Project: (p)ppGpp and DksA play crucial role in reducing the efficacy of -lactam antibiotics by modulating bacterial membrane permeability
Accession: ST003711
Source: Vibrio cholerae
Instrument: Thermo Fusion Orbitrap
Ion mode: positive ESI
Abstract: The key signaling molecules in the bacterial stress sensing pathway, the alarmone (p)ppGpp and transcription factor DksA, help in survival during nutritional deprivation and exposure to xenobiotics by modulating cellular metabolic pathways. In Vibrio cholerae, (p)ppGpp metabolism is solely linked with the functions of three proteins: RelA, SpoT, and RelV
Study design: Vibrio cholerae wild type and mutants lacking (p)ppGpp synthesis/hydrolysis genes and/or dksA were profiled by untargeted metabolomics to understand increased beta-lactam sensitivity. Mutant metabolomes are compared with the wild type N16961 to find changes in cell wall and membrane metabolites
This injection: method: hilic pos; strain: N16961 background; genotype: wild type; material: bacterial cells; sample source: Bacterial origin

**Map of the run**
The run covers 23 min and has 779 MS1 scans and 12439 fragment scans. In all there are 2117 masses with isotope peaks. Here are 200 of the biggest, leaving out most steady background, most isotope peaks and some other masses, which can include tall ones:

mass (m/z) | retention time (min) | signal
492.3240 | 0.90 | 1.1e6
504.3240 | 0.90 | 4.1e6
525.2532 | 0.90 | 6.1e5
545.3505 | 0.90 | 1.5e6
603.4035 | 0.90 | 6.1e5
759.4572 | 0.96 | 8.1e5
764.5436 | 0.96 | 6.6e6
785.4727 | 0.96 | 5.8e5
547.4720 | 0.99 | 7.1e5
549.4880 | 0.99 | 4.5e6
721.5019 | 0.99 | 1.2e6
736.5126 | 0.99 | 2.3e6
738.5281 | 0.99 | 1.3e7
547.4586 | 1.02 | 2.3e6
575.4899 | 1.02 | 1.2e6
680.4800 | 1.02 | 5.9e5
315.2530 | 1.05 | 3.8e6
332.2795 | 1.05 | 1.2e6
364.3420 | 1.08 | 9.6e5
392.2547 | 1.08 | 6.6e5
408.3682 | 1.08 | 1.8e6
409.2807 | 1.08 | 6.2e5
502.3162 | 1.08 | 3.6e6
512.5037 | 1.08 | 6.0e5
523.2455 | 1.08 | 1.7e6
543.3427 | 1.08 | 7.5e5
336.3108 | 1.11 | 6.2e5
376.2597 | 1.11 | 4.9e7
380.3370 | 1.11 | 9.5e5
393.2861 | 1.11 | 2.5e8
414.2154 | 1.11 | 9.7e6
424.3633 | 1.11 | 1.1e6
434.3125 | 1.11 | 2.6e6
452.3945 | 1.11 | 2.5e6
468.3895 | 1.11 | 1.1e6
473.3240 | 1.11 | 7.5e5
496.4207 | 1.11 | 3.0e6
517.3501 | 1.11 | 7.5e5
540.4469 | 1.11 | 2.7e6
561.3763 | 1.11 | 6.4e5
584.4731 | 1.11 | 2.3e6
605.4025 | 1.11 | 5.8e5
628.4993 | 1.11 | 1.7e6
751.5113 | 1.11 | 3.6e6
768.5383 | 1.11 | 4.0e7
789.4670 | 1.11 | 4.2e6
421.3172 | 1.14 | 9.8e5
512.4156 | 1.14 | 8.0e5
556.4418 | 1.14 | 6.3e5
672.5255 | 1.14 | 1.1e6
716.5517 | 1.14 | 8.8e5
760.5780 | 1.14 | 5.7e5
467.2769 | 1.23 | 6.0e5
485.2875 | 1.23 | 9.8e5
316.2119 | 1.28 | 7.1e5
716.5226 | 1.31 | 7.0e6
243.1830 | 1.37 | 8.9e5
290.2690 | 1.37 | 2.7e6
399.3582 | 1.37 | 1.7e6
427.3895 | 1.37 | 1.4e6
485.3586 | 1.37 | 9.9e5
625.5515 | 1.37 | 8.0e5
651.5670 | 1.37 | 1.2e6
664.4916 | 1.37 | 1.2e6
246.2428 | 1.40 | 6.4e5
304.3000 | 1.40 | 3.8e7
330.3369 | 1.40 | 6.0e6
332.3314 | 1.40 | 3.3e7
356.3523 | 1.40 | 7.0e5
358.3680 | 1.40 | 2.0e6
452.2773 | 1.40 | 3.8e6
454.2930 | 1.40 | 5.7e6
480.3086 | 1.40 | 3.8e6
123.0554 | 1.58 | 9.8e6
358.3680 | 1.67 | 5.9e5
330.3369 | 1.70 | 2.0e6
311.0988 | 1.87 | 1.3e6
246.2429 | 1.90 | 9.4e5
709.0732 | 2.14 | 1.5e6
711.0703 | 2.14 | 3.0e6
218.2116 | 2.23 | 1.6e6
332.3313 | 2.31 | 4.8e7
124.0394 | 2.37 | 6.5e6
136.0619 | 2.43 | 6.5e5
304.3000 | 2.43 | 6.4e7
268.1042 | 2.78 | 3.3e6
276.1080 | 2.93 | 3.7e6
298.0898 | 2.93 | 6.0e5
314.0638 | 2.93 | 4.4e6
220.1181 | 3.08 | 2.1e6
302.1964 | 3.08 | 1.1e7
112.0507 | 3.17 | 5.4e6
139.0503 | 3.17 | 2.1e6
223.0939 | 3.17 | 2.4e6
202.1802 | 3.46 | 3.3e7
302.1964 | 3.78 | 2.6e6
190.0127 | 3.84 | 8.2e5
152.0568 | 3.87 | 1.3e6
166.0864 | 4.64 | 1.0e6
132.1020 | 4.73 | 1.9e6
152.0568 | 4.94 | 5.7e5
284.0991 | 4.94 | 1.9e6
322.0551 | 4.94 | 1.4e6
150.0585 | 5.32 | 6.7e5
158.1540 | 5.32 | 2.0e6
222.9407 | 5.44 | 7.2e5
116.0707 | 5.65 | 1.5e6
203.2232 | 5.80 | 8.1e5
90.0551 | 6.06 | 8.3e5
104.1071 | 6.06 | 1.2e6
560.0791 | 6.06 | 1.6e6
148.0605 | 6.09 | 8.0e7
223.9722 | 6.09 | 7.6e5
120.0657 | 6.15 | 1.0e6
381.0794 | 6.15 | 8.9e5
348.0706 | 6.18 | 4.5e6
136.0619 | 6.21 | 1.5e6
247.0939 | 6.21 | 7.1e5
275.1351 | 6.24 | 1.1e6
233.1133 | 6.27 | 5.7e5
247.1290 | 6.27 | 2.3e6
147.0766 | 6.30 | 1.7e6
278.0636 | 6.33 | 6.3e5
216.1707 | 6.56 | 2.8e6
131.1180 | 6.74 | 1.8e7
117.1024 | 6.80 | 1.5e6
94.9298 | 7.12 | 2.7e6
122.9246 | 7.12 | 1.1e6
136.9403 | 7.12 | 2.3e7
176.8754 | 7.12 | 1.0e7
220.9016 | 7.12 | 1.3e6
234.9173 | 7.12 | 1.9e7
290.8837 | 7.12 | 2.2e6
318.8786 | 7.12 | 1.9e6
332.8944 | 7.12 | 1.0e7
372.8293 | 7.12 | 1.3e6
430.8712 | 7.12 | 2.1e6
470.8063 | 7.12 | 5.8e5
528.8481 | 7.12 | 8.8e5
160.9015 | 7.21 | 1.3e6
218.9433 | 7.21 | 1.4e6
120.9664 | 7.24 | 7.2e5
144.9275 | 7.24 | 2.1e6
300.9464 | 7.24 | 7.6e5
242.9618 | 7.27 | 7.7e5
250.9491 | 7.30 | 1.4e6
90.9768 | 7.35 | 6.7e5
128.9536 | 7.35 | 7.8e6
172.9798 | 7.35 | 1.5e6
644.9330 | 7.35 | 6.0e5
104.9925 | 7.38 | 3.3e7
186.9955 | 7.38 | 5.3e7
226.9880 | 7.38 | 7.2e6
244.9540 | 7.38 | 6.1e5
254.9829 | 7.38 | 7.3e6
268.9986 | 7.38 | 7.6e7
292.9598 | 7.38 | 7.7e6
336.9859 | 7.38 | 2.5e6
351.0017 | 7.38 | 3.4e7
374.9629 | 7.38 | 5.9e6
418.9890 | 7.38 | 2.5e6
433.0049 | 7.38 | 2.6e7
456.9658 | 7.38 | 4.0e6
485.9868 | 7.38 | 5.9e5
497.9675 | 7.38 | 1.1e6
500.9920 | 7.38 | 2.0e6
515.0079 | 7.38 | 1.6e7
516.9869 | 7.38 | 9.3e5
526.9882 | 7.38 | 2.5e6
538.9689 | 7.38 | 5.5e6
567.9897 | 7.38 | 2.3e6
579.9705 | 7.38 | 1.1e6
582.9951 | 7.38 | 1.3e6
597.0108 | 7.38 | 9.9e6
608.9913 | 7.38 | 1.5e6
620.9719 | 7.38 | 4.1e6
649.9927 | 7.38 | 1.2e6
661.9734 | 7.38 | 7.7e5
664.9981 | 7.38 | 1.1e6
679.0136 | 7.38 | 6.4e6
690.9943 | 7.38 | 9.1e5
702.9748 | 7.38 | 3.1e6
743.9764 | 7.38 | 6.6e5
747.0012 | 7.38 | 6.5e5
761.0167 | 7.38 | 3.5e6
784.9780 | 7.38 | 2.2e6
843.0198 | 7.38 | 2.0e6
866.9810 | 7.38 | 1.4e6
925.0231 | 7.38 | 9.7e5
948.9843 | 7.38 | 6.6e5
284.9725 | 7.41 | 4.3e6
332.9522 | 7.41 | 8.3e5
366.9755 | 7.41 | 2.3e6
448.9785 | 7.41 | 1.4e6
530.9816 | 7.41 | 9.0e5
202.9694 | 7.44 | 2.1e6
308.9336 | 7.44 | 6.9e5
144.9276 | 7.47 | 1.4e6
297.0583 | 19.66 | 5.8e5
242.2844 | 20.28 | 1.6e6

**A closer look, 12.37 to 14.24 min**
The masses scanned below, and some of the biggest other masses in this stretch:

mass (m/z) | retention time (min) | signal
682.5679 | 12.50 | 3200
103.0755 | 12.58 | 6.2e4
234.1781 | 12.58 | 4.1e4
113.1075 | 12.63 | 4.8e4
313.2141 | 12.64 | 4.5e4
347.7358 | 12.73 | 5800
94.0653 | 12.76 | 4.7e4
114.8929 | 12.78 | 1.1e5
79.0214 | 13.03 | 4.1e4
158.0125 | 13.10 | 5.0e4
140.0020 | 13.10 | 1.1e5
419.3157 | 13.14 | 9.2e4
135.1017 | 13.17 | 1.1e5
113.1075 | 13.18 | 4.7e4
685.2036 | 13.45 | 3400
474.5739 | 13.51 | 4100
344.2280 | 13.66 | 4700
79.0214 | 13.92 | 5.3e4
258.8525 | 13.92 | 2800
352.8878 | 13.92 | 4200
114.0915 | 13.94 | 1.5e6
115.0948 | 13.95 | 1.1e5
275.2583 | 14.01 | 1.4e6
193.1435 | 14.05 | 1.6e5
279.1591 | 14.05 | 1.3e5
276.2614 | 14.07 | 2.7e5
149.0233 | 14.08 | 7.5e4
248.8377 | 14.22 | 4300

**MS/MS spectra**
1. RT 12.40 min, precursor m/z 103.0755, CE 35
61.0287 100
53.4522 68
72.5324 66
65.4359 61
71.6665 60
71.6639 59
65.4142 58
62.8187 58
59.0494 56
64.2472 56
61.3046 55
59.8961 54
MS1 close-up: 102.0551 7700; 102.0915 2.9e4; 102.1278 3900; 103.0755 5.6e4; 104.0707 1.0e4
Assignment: Composition C5H11O2+; not identified further. Possibly formed in the source. Much of the strong signal is not assigned to this ion.

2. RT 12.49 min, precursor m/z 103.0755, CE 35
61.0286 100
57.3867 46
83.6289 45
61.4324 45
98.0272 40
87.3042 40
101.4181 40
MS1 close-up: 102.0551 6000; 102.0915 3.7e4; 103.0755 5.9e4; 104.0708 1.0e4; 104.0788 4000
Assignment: Composition C5H11O2+; not identified further. A better scan would help confirm this. Much of the strong signal is not assigned to this ion.

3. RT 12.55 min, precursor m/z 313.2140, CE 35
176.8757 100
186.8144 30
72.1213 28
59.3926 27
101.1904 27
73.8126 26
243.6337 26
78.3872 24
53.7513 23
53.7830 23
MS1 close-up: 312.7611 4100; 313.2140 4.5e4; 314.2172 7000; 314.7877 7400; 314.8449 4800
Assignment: Composition C16H34KO3+; not identified further. Another ion of the same compound would help confirm this. Much of the strong signal is not assigned to this ion.

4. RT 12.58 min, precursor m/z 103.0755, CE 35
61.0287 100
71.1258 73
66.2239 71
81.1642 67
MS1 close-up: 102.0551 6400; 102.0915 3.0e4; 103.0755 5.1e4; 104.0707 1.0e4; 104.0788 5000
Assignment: Composition C5H11O2+; not identified further. A better scan would help confirm this. Much of the strong signal is not assigned to this ion.

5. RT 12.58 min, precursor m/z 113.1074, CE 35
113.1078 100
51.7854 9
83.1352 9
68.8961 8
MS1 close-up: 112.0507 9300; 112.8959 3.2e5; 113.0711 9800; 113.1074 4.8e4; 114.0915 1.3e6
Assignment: Composition C6H13N2+; not identified further. A better scan would help confirm this. The spectrum may be mixed.

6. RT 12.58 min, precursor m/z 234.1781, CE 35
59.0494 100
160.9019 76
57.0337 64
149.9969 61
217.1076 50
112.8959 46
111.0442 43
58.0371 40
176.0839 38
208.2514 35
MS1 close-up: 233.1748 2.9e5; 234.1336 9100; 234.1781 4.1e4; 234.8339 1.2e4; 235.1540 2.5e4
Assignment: Composition C12H25O4+; not identified further. The selected precursor is its M+1 isotope peak.

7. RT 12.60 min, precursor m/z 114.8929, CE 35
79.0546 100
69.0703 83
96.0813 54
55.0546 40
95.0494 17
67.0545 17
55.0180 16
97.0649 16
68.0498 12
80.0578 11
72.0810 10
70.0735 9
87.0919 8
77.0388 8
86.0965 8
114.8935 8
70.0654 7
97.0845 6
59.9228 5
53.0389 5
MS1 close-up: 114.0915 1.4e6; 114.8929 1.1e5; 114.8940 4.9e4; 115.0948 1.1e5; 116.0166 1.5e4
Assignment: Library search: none. Formula: undetermined. The spectrum may be mixed.

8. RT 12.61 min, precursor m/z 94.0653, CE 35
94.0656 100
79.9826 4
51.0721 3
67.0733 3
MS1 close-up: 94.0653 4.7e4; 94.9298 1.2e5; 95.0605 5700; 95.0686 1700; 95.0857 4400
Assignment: Ion formula probably C6H8N+.

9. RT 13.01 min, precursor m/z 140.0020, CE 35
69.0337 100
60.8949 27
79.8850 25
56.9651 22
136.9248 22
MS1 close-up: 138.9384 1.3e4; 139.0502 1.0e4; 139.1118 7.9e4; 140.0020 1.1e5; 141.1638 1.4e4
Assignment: Reads as inorganic or metal-containing ion.

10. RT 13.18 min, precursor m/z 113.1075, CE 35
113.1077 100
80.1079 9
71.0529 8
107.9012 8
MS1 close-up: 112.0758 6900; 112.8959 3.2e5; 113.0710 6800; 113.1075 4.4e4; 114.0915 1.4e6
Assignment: Composition C6H13N2+; not identified further. The spectrum may be mixed.

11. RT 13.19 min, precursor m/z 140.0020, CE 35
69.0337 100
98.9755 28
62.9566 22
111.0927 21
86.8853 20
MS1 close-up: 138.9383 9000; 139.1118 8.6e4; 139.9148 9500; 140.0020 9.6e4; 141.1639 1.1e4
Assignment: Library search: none. Formula: undetermined.

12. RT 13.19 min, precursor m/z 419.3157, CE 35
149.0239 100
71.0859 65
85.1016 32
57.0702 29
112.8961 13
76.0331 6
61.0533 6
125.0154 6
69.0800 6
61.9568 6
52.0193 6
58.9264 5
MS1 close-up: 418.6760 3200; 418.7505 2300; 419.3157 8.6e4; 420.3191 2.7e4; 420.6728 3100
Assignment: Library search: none. Ranked ion formulas (unconfirmed): C26H43O4+ 0.81. If right, neutral C26H42O4, [M+H]+. If C26H43O4+: assigned ions: 149.0239 C8H5O3+, 85.1016 C6H13+, 71.0859 C5H11+, 57.0702 C4H9+.

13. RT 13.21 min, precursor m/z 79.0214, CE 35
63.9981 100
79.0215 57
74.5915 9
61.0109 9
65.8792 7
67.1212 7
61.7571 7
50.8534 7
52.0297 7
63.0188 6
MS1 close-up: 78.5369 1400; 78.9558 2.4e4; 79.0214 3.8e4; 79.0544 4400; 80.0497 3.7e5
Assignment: Composition C2H7OS+; not identified further.
Annotated peaks:
m/z 61.0109 C2H5S+ (loss of H2O)
m/z 79.0215 C2H7OS+ (precursor)
Structure candidates for C2H6OS [M+H]+, most likely first:
Dimethyl sulfoxide, C[S+](C)[O-]: 7%
2-Mercaptoethanol, OCCS: 4%
something else: 89%

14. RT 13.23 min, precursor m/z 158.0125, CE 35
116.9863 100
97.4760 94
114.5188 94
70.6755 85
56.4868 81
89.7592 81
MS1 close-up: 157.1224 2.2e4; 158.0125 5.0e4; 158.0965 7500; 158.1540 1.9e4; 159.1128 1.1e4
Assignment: Reads as inorganic or metal-containing ion. A better scan would help confirm this.

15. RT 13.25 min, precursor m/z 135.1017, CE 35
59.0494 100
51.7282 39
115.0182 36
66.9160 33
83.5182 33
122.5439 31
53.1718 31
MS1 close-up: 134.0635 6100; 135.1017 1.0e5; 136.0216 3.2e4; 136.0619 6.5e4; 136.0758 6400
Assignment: Ion C6H15O3+, likely [M+H]+ of C6H14O3; structure open. Much of the strong signal is not assigned to this ion.

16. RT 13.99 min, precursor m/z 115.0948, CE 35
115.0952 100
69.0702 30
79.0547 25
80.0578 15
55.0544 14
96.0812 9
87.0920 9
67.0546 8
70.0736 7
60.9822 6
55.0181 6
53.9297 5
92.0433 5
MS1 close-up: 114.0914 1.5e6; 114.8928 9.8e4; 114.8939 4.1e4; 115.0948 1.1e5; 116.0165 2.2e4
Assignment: [M+H]+ of C6H11NO; best candidate, uncertain: Caprolactam, OC1=NCCCCC1. The selected precursor is its M+1 isotope peak. The spectrum may be mixed.

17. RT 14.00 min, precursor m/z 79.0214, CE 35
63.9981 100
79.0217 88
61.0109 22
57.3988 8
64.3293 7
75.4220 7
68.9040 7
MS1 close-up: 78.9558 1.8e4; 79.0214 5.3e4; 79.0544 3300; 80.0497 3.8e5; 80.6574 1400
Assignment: Ion formula probably C2H7OS+.
Annotated peaks:
m/z 61.0109 C2H5S+ (loss of H2O)
m/z 79.0217 C2H7OS+ (precursor)
Structure candidates for C2H6OS [M+H]+, most likely first:
Dimethyl sulfoxide, C[S+](C)[O-]: 7%
2-Mercaptoethanol, OCCS: 7%
something else: 86%

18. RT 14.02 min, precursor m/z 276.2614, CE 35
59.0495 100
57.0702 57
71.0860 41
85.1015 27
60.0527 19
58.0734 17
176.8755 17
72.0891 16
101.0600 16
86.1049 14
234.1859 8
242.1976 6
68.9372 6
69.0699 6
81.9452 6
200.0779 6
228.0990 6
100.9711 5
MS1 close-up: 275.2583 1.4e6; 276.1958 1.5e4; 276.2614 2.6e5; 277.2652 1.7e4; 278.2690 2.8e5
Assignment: Ion C16H35O3+, likely [M+H]+ of C16H34O3; structure open. The selected precursor is its M+1 isotope peak.

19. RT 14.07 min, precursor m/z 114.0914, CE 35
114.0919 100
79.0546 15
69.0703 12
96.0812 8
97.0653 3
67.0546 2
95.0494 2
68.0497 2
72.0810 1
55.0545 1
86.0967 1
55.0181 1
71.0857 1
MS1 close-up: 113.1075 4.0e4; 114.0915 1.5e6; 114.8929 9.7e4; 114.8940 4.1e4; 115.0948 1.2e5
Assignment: Composition C6H12NO+; not identified further.
Annotated peaks:
m/z 55.0181 C3H3O+ (loss of C3H9N)
m/z 55.0545 C4H7+ (loss of C2H5NO)
m/z 67.0546 C5H7+ (loss of CH5NO)
m/z 68.0497 C4H6N+ (loss of C2H6O)
m/z 69.0703 C5H9+ (loss of CH3NO)
m/z 71.0857 C5H11+ (loss of HNCO)
m/z 72.0810 C4H10N+ (loss of C2H2O)
m/z 79.0546 C6H7+ (loss of H2O + NH3)
m/z 86.0967 C5H12N+ (loss of CO)
m/z 96.0812 C6H10N+ (loss of H2O)
m/z 97.0653 C6H9O+ (loss of NH3)
m/z 114.0919 C6H12NO+ (precursor)

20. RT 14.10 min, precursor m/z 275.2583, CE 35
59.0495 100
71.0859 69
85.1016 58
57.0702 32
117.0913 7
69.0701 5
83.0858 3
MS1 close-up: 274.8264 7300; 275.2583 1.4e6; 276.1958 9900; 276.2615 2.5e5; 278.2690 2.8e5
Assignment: Ion C16H35O3+, likely [M+H]+ of C16H34O3; structure open.
Annotated peaks:
m/z 57.0702 C4H9+
m/z 59.0495 C3H7O+
m/z 69.0701 C5H9+
m/z 71.0859 C5H11+
m/z 85.1016 C6H13+ (loss of C10H22O3)
m/z 117.0913 C6H13O2+ (loss of C10H22O)
Structure candidates for C16H34O3 [M+H]+, most likely first:
1-(1-decoxypropan-2-yloxy)propan-2-ol, CCCCCCCCCCOCC(C)OCC(C)O: 11%
CC(C)CCCC(C)CCOCC(C)OCC(C)O (in silico): 8%
something else: 81%

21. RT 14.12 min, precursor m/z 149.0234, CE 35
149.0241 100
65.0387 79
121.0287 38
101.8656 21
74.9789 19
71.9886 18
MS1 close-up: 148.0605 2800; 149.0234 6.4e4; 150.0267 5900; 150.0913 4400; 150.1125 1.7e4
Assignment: Composition C8H5O3+; not identified further.
Annotated peaks:
m/z 65.0387 C5H5+ (loss of C3O3)
m/z 121.0287 C7H5O2+ (loss of CO)
m/z 149.0241 C8H5O3+ (precursor)

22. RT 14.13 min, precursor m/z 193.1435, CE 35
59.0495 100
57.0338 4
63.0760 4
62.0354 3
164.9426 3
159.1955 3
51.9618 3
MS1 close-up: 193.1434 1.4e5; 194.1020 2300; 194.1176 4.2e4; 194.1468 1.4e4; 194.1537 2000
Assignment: Composition C9H21O4+; not identified further.
Annotated peaks:
m/z 59.0495 C3H7O+ (loss of C6H14O3)
Structure candidates for C9H20O4 [M+H]+, most likely first:
2-[2-(2-hydroxypropoxy)propoxy]propan-1-ol, CC(O)COC(C)COC(C)CO: 23%
3-[3-(3-hydroxypropoxy)propoxy]propan-1-ol, OCCCOCCCOCCCO: 15%
1-[2-(2-hydroxypropoxy)propoxy]propan-2-ol, CC(O)COCC(C)OCC(C)O: 4%
CC(CO)OCCCOCCCO (in silico): 3%
something else: 55%

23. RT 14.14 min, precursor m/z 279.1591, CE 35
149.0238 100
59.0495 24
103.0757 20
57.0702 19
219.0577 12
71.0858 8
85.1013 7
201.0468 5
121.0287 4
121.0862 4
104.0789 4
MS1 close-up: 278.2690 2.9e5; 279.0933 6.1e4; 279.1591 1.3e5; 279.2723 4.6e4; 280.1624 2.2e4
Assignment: Composition C16H23O4+; not identified further.
Annotated peaks:
m/z 57.0702 C4H9+
m/z 59.0495 C3H7O+
m/z 71.0858 C5H11+
m/z 85.1013 C6H13+ (loss of C10H10O4)
m/z 103.0757 C5H11O2+ (loss of C11H12O2)
m/z 121.0287 C7H5O2+ (loss of C9H18O2)
m/z 149.0238 C8H5O3+ (loss of C8H18O)

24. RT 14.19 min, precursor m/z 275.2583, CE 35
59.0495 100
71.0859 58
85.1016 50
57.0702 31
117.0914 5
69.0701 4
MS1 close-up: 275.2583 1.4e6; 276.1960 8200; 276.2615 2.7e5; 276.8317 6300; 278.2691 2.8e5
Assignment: Ion C16H35O3+, likely [M+H]+ of C16H34O3; structure open.
Annotated peaks:
m/z 57.0702 C4H9+
m/z 59.0495 C3H7O+
m/z 69.0701 C5H9+
m/z 71.0859 C5H11+
m/z 85.1016 C6H13+ (loss of C10H22O3)
m/z 117.0914 C6H13O2+ (loss of C10H22O)
Structure candidates for C16H34O3 [M+H]+, most likely first:
1-(1-decoxypropan-2-yloxy)propan-2-ol, CCCCCCCCCCOCC(C)OCC(C)O: 11%
CC(C)CCCC(C)CCOCC(C)OCC(C)O (in silico): 8%
something else: 81%

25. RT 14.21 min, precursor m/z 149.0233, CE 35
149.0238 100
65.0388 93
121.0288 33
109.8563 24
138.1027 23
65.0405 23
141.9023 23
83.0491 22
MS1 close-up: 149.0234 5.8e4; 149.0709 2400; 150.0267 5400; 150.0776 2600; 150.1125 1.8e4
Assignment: Composition C8H5O3+; not identified further.
Annotated peaks:
m/z 65.0388 C5H5+ (loss of C3O3)
m/z 121.0288 C7H5O2+ (loss of CO)
m/z 149.0238 C8H5O3+ (precursor)

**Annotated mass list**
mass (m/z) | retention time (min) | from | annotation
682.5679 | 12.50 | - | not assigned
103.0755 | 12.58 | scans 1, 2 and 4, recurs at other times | probably C5H11O2+ (the spectrum may be mixed) (perhaps background, or a peak's tail)
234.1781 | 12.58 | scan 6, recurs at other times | perhaps an isotope peak of C12H25O4+ (perhaps background, or a peak's tail)
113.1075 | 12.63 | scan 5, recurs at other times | probably C6H13N2+ (the spectrum may be mixed) (perhaps background, or a peak's tail)
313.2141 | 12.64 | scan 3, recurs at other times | probably C16H34KO3+ (the spectrum may be mixed) (perhaps background, or a peak's tail)
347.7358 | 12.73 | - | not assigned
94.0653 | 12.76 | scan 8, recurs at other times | tentatively C6H8N+ (perhaps background, or a peak's tail)
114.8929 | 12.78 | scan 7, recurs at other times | not assigned (perhaps background, or a peak's tail)
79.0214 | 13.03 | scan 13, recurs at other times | C2H7OS+ (perhaps background, or a peak's tail)
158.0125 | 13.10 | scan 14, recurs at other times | probably an inorganic or metal-containing ion (perhaps background, or a peak's tail)
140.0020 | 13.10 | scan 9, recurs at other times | probably an inorganic or metal-containing ion (perhaps background, or a peak's tail)
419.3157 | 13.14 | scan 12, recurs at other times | not assigned (perhaps background, or a peak's tail)
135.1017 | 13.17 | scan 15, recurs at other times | probably C6H14O3 [M+H]+ (the spectrum may be mixed) (perhaps background, or a peak's tail)
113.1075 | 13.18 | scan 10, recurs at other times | probably C6H13N2+ (the spectrum may be mixed) (perhaps background, or a peak's tail)
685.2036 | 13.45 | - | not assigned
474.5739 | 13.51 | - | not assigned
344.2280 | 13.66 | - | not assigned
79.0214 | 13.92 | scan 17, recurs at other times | tentatively C2H7OS+ (perhaps background, or a peak's tail)
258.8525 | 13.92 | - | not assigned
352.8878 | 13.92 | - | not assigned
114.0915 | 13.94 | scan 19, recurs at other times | C6H12NO+ (perhaps background, or a peak's tail)
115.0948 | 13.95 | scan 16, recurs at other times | perhaps an isotope peak of C6H12NO+ (perhaps background, or a peak's tail)
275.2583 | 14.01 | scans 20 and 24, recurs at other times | probably C16H34O3 [M+H]+ (perhaps background, or a peak's tail)
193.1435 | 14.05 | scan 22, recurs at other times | C9H21O4+ (perhaps background, or a peak's tail)
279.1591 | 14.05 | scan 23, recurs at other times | C16H23O4+ (perhaps background, or a peak's tail)
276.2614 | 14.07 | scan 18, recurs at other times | perhaps an isotope peak of C16H35O3+ (perhaps background, or a peak's tail)
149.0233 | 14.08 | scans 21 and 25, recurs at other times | C8H5O3+ (perhaps background, or a peak's tail)
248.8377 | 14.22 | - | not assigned